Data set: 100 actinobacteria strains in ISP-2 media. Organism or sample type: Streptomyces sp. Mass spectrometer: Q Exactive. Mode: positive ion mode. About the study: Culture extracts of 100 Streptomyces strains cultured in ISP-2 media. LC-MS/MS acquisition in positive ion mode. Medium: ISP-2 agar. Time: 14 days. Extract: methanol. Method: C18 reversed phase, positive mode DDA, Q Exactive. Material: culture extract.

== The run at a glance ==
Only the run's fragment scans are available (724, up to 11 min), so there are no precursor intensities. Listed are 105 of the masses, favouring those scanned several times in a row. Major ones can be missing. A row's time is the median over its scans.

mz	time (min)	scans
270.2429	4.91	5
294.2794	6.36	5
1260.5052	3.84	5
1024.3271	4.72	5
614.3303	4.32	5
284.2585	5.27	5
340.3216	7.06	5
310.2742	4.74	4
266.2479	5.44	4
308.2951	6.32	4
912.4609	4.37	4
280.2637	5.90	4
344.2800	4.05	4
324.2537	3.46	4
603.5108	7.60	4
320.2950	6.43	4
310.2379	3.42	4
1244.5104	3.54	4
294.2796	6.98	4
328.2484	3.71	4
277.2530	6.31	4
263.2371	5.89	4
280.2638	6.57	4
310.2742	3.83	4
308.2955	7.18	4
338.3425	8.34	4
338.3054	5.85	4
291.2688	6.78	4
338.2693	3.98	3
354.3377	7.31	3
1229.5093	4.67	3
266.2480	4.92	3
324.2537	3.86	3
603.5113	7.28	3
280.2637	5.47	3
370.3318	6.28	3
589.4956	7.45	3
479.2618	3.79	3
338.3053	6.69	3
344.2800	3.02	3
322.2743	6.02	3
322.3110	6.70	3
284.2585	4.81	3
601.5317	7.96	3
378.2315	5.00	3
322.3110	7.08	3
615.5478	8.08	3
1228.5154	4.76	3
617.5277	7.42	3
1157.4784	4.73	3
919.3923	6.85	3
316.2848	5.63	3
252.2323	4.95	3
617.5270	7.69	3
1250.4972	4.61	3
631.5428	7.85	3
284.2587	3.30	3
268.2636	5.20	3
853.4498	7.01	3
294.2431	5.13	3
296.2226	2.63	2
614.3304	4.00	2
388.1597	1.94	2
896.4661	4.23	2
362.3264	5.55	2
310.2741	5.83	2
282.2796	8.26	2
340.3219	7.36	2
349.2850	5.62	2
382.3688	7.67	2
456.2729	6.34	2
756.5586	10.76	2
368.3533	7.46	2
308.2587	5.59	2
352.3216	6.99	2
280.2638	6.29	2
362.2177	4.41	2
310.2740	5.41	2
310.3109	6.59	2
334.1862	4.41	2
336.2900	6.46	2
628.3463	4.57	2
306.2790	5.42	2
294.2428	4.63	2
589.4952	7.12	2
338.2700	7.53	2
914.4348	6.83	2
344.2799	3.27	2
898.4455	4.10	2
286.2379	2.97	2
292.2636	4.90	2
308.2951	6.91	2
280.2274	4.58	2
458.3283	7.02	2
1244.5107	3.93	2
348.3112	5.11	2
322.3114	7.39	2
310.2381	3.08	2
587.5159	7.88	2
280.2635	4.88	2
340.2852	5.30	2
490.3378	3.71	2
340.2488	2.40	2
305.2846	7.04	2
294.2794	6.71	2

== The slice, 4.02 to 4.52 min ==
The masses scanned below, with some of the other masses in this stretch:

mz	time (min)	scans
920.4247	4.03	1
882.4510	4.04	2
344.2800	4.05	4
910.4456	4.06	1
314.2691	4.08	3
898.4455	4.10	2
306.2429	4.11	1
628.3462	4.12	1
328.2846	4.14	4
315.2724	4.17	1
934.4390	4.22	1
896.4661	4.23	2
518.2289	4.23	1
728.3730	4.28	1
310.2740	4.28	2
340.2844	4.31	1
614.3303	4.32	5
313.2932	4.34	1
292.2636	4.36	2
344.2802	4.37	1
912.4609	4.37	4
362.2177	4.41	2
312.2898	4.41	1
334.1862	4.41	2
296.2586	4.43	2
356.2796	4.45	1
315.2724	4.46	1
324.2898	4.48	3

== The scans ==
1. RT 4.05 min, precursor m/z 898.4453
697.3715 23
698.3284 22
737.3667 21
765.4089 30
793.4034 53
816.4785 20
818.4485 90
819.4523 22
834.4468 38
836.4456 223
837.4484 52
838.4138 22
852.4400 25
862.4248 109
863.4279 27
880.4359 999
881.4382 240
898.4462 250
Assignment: Neutral losses: H2O to 880.4359, 2 H2O to 862.4248.

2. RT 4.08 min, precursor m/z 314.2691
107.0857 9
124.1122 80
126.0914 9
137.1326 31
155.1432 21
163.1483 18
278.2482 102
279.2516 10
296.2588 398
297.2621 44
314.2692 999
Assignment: C18H36NO3+; most likely C18H35NO3 as [M+H]+. No structure assigned.
Peaks: 314.2692 C18H36NO3+ (precursor); 296.2588 C18H34NO2+ loss of H2O; 278.2482 C18H32NO+ loss of 2 H2O; 163.1483 C12H19+; 155.1432 C10H19O+ loss of C8H17NO2; 137.1326 C10H17+ loss of C8H19NO3; 124.1122 C8H14N+ loss of C10H22O3

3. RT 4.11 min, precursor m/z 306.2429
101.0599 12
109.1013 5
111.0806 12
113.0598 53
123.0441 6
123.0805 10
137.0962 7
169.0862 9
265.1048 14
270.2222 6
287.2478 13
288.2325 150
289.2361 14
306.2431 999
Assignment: Composition C19H32NO2+; not identified further.
Peaks: 306.2431 C19H32NO2+ (precursor); 288.2325 C19H30NO+ loss of H2O; 270.2222 C19H28N+ loss of 2 H2O; 137.0962 C9H13O+ loss of C10H19NO; 123.0805 C8H11O+ loss of C11H21NO; 123.0441 C7H7O2+ loss of C12H25N; 113.0598 C6H9O2+ loss of C13H23N; 111.0806 C7H11O+ loss of C12H21NO; 101.0599 C5H9O2+

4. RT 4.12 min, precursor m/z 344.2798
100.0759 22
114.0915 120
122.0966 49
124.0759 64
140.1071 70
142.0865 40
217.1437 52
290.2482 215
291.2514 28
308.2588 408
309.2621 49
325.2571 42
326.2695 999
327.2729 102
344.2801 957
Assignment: Composition C19H38NO4+; not identified further.
Peaks: 344.2801 C19H38NO4+ (precursor); 326.2695 C19H36NO3+ loss of H2O; 308.2588 C19H34NO2+ loss of 2 H2O; 290.2482 C19H32NO+ loss of 3 H2O; 217.1437 C11H21O4+ loss of C8H17N; 140.1071 C8H14NO+; 124.0759 C7H10NO+; 122.0966 C8H12N+; 114.0915 C6H12NO+

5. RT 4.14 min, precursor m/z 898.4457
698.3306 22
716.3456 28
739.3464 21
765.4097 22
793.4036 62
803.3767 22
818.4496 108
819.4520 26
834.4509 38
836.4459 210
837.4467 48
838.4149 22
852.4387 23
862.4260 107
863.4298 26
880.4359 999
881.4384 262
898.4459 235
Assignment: Neutral losses: H2O to 880.4359, 2 H2O to 862.4260.

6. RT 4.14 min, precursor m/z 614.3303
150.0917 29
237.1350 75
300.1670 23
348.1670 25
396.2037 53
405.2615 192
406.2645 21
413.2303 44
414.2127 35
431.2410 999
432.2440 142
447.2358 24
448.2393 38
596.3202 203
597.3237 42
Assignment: Best ion formula, uncertain: C30H44N7O7+.
Peaks: 596.3202 C30H42N7O6+ loss of H2O; 237.1350 C11H17N4O2+

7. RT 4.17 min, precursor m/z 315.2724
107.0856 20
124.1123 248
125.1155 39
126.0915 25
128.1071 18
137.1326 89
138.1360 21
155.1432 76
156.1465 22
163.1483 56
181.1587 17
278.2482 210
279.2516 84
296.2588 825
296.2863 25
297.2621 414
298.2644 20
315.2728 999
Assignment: C18H36NO3+; most likely C18H35NO3 as [M+H]+. No structure assigned. What was isolated is the M+1 isotope of that ion.

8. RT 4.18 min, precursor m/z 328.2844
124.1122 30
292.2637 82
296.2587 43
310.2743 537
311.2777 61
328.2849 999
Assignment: C19H38NO3+; most likely C19H37NO3 as [M+H]+. No structure assigned.
Peaks: 328.2849 C19H38NO3+ (precursor); 310.2743 C19H36NO2+ loss of H2O; 296.2587 C18H34NO2+ loss of CH4O; 292.2637 C19H34NO+ loss of 2 H2O; 124.1122 C8H14N+

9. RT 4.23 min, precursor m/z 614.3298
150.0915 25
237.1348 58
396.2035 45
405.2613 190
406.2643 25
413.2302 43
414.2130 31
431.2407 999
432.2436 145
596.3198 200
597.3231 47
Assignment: Best ion formula, uncertain: C30H44N7O7+.
Peaks: 596.3198 C30H42N7O6+ loss of H2O; 237.1348 C11H17N4O2+

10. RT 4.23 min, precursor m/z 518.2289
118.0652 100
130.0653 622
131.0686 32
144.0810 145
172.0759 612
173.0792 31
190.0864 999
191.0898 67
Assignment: Formula candidates: C29H32N3O6+, score 0.11. Low-mass fragments fit 144.0810 C10H10N+, 130.0653 C9H8N+, 118.0652 C8H8N+.

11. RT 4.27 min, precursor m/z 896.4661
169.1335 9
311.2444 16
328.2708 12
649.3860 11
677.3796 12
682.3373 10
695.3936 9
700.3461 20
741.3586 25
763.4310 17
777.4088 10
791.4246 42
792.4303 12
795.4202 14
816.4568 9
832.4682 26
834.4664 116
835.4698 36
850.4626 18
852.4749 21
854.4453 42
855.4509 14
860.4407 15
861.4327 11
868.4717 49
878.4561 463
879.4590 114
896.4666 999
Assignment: Neutral losses: H2O to 878.4561, CO to 868.4717.

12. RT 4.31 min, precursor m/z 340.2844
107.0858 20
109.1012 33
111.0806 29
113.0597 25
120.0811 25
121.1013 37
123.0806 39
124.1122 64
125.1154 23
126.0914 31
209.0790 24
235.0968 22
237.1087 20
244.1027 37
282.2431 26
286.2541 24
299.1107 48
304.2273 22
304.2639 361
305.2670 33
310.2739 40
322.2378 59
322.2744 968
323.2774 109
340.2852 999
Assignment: Composition C20H38NO3+; not identified further.
Peaks: 340.2852 C20H38NO3+ (precursor); 322.2744 C20H36NO2+ loss of H2O; 310.2739 C19H36NO2+ loss of CH2O; 304.2639 C20H34NO+ loss of 2 H2O; 124.1122 C8H14N+; 123.0806 C8H11O+

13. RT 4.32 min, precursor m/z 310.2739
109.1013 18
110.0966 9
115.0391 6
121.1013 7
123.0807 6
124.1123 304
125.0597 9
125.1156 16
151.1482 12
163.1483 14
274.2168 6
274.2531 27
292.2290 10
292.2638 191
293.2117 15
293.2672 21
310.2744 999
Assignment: Composition C19H36NO2+; not identified further.
Peaks: 310.2744 C19H36NO2+ (precursor); 292.2638 C19H34NO+ loss of H2O; 274.2531 C19H32N+ loss of 2 H2O; 163.1483 C12H19+ loss of C7H17NO2; 124.1123 C8H14N+ loss of C11H22O2; 109.1013 C8H13+

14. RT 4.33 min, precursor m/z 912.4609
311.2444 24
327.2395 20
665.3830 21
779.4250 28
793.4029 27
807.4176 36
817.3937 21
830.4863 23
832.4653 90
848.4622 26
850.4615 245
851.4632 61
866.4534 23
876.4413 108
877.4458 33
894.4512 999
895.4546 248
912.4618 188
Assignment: Neutral losses: H2O to 894.4512, 2 H2O to 876.4413.

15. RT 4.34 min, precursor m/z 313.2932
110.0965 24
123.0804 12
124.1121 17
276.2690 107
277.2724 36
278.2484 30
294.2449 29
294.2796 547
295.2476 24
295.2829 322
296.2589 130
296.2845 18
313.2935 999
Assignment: C19H38NO2+; most likely C19H37NO2 as [M+H]+. No structure assigned. What was isolated is the M+1 isotope of that ion.

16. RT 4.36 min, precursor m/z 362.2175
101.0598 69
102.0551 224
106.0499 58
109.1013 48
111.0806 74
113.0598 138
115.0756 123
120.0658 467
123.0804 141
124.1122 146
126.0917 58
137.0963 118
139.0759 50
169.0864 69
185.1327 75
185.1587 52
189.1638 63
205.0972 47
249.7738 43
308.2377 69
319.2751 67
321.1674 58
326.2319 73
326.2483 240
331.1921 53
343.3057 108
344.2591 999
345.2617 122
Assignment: Low-mass fragments fit 137.0963 C9H13O+, 126.0917 C7H12NO+, 124.1122 C8H14N+, 120.0658 C4H10NO3+, 115.0756 C6H11O2+, 113.0598 C6H9O2+, 111.0806 C7H11O+, 106.0499 C3H8NO3+, 102.0551 C4H8NO2+, 101.0598 C5H9O2+.

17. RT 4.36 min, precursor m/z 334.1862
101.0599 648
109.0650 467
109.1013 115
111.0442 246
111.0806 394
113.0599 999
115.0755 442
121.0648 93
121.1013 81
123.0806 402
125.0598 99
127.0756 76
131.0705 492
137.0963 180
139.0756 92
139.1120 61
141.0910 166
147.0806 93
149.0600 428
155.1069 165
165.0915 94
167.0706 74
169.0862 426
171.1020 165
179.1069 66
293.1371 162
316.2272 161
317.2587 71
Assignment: C15H28NO7+; most likely C15H24O7 as [M+NH4]+. No structure assigned.
Peaks: 179.1069 C11H15O2+; 171.1020 C9H15O3+ loss of C6H13NO4; 169.0862 C9H13O3+ loss of C6H15NO4; 167.0706 C9H11O3+; 165.0915 C10H13O2+; 155.1069 C9H15O2+ loss of C6H13NO5; 149.0600 C9H9O2+; 147.0806 C10H11O+; 141.0910 C8H13O2+ loss of C7H15NO5; 139.1120 C9H15O+ loss of C6H13NO6; 139.0756 C8H11O2+ loss of C7H17NO5; 137.0963 C9H13O+ loss of C6H15NO6; 131.0705 C6H11O3+; 127.0756 C7H11O2+; 125.0598 C7H9O2+; 123.0806 C8H11O+; 121.1013 C9H13+; 121.0648 C8H9O+; 115.0755 C6H11O2+; 113.0599 C6H9O2+; 111.0806 C7H11O+; 111.0442 C6H7O2+; 109.1013 C8H13+; 109.0650 C7H9O+; 101.0599 C5H9O2+

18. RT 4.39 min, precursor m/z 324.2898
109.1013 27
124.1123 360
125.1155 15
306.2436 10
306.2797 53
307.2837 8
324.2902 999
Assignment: Composition C20H38NO2+; not identified further.
Peaks: 324.2902 C20H38NO2+ (precursor); 306.2797 C20H36NO+ loss of H2O; 124.1123 C8H14N+; 109.1013 C8H13+

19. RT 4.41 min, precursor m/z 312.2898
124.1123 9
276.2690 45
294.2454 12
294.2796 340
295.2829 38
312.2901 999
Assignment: C19H38NO2+; most likely C19H37NO2 as [M+H]+. No structure assigned.
Peaks: 312.2901 C19H38NO2+ (precursor); 294.2796 C19H36NO+ loss of H2O; 276.2690 C19H34N+ loss of 2 H2O

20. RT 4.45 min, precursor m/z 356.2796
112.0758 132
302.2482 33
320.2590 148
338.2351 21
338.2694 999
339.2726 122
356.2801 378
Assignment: C20H38NO4+; most likely C20H37NO4 as [M+H]+. No structure assigned.
Peaks: 356.2801 C20H38NO4+ (precursor); 338.2694 C20H36NO3+ loss of H2O; 320.2590 C20H34NO2+ loss of 2 H2O; 112.0758 C6H10NO+

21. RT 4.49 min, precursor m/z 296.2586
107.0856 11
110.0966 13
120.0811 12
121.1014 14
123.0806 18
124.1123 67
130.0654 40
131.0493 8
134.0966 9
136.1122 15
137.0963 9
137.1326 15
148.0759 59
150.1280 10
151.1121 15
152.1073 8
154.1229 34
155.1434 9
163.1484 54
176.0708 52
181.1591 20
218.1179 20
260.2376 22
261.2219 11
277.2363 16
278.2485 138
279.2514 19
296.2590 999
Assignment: Composition C18H34NO2+; not identified further. This ion alone may not settle the call.
Peaks: 296.2590 C18H34NO2+ (precursor); 278.2485 C18H32NO+ loss of H2O; 261.2219 C18H29O+ loss of H2O + NH3; 260.2376 C18H30N+ loss of 2 H2O; 181.1591 C12H21O+ loss of C6H13NO; 163.1484 C12H19+ loss of C6H15NO2; 155.1434 C10H19O+ loss of C8H15NO; 154.1229 C9H16NO+ loss of C9H18O; 152.1073 C9H14NO+ loss of C9H20O; 151.1121 C10H15O+ loss of C8H19NO; 150.1280 C10H16N+ loss of C8H18O2; 137.1326 C10H17+ loss of C8H17NO2; 137.0963 C9H13O+ loss of C9H21NO; 136.1122 C9H14N+ loss of C9H20O2; 134.0966 C9H12N+; 124.1123 C8H14N+ loss of C10H20O2; 123.0806 C8H11O+ loss of C10H23NO; 121.1014 C9H13+ loss of C9H21NO2; 120.0811 C8H10N+; 110.0966 C7H12N+ loss of C11H22O2; 107.0856 C8H11+ loss of C10H23NO2

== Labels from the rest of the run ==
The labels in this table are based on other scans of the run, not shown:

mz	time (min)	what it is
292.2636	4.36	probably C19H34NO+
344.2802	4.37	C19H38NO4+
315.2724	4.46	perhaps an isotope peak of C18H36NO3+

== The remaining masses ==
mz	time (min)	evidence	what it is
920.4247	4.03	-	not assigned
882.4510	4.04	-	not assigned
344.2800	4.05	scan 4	C19H38NO4+
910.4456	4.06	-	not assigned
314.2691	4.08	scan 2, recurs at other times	probably C18H35NO3 [M+H]+ (perhaps background, or a peak's tail)
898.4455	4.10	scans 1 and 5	not assigned
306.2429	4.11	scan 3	C19H32NO2+
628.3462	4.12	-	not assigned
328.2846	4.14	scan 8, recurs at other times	probably C19H37NO3 [M+H]+ (perhaps background, or a peak's tail)
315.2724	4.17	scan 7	perhaps an isotope peak of C18H36NO3+
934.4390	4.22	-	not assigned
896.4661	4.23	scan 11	not assigned
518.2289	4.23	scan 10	not assigned
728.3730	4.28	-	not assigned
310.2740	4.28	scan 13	C19H36NO2+
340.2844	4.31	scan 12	C20H38NO3+
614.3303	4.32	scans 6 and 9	tentatively C30H44N7O7+
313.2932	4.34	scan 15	perhaps an isotope peak of C19H38NO2+
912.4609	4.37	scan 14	not assigned
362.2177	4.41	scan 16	not assigned
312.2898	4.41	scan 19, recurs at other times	probably C19H37NO2 [M+H]+ (perhaps background, or a peak's tail)
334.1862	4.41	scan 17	probably C15H24O7 [M+NH4]+
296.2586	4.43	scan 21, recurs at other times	probably C18H34NO2+ (perhaps background, or a peak's tail)
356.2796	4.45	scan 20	probably C20H37NO4 [M+H]+
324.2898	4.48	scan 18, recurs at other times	C20H38NO2+ (perhaps background, or a peak's tail)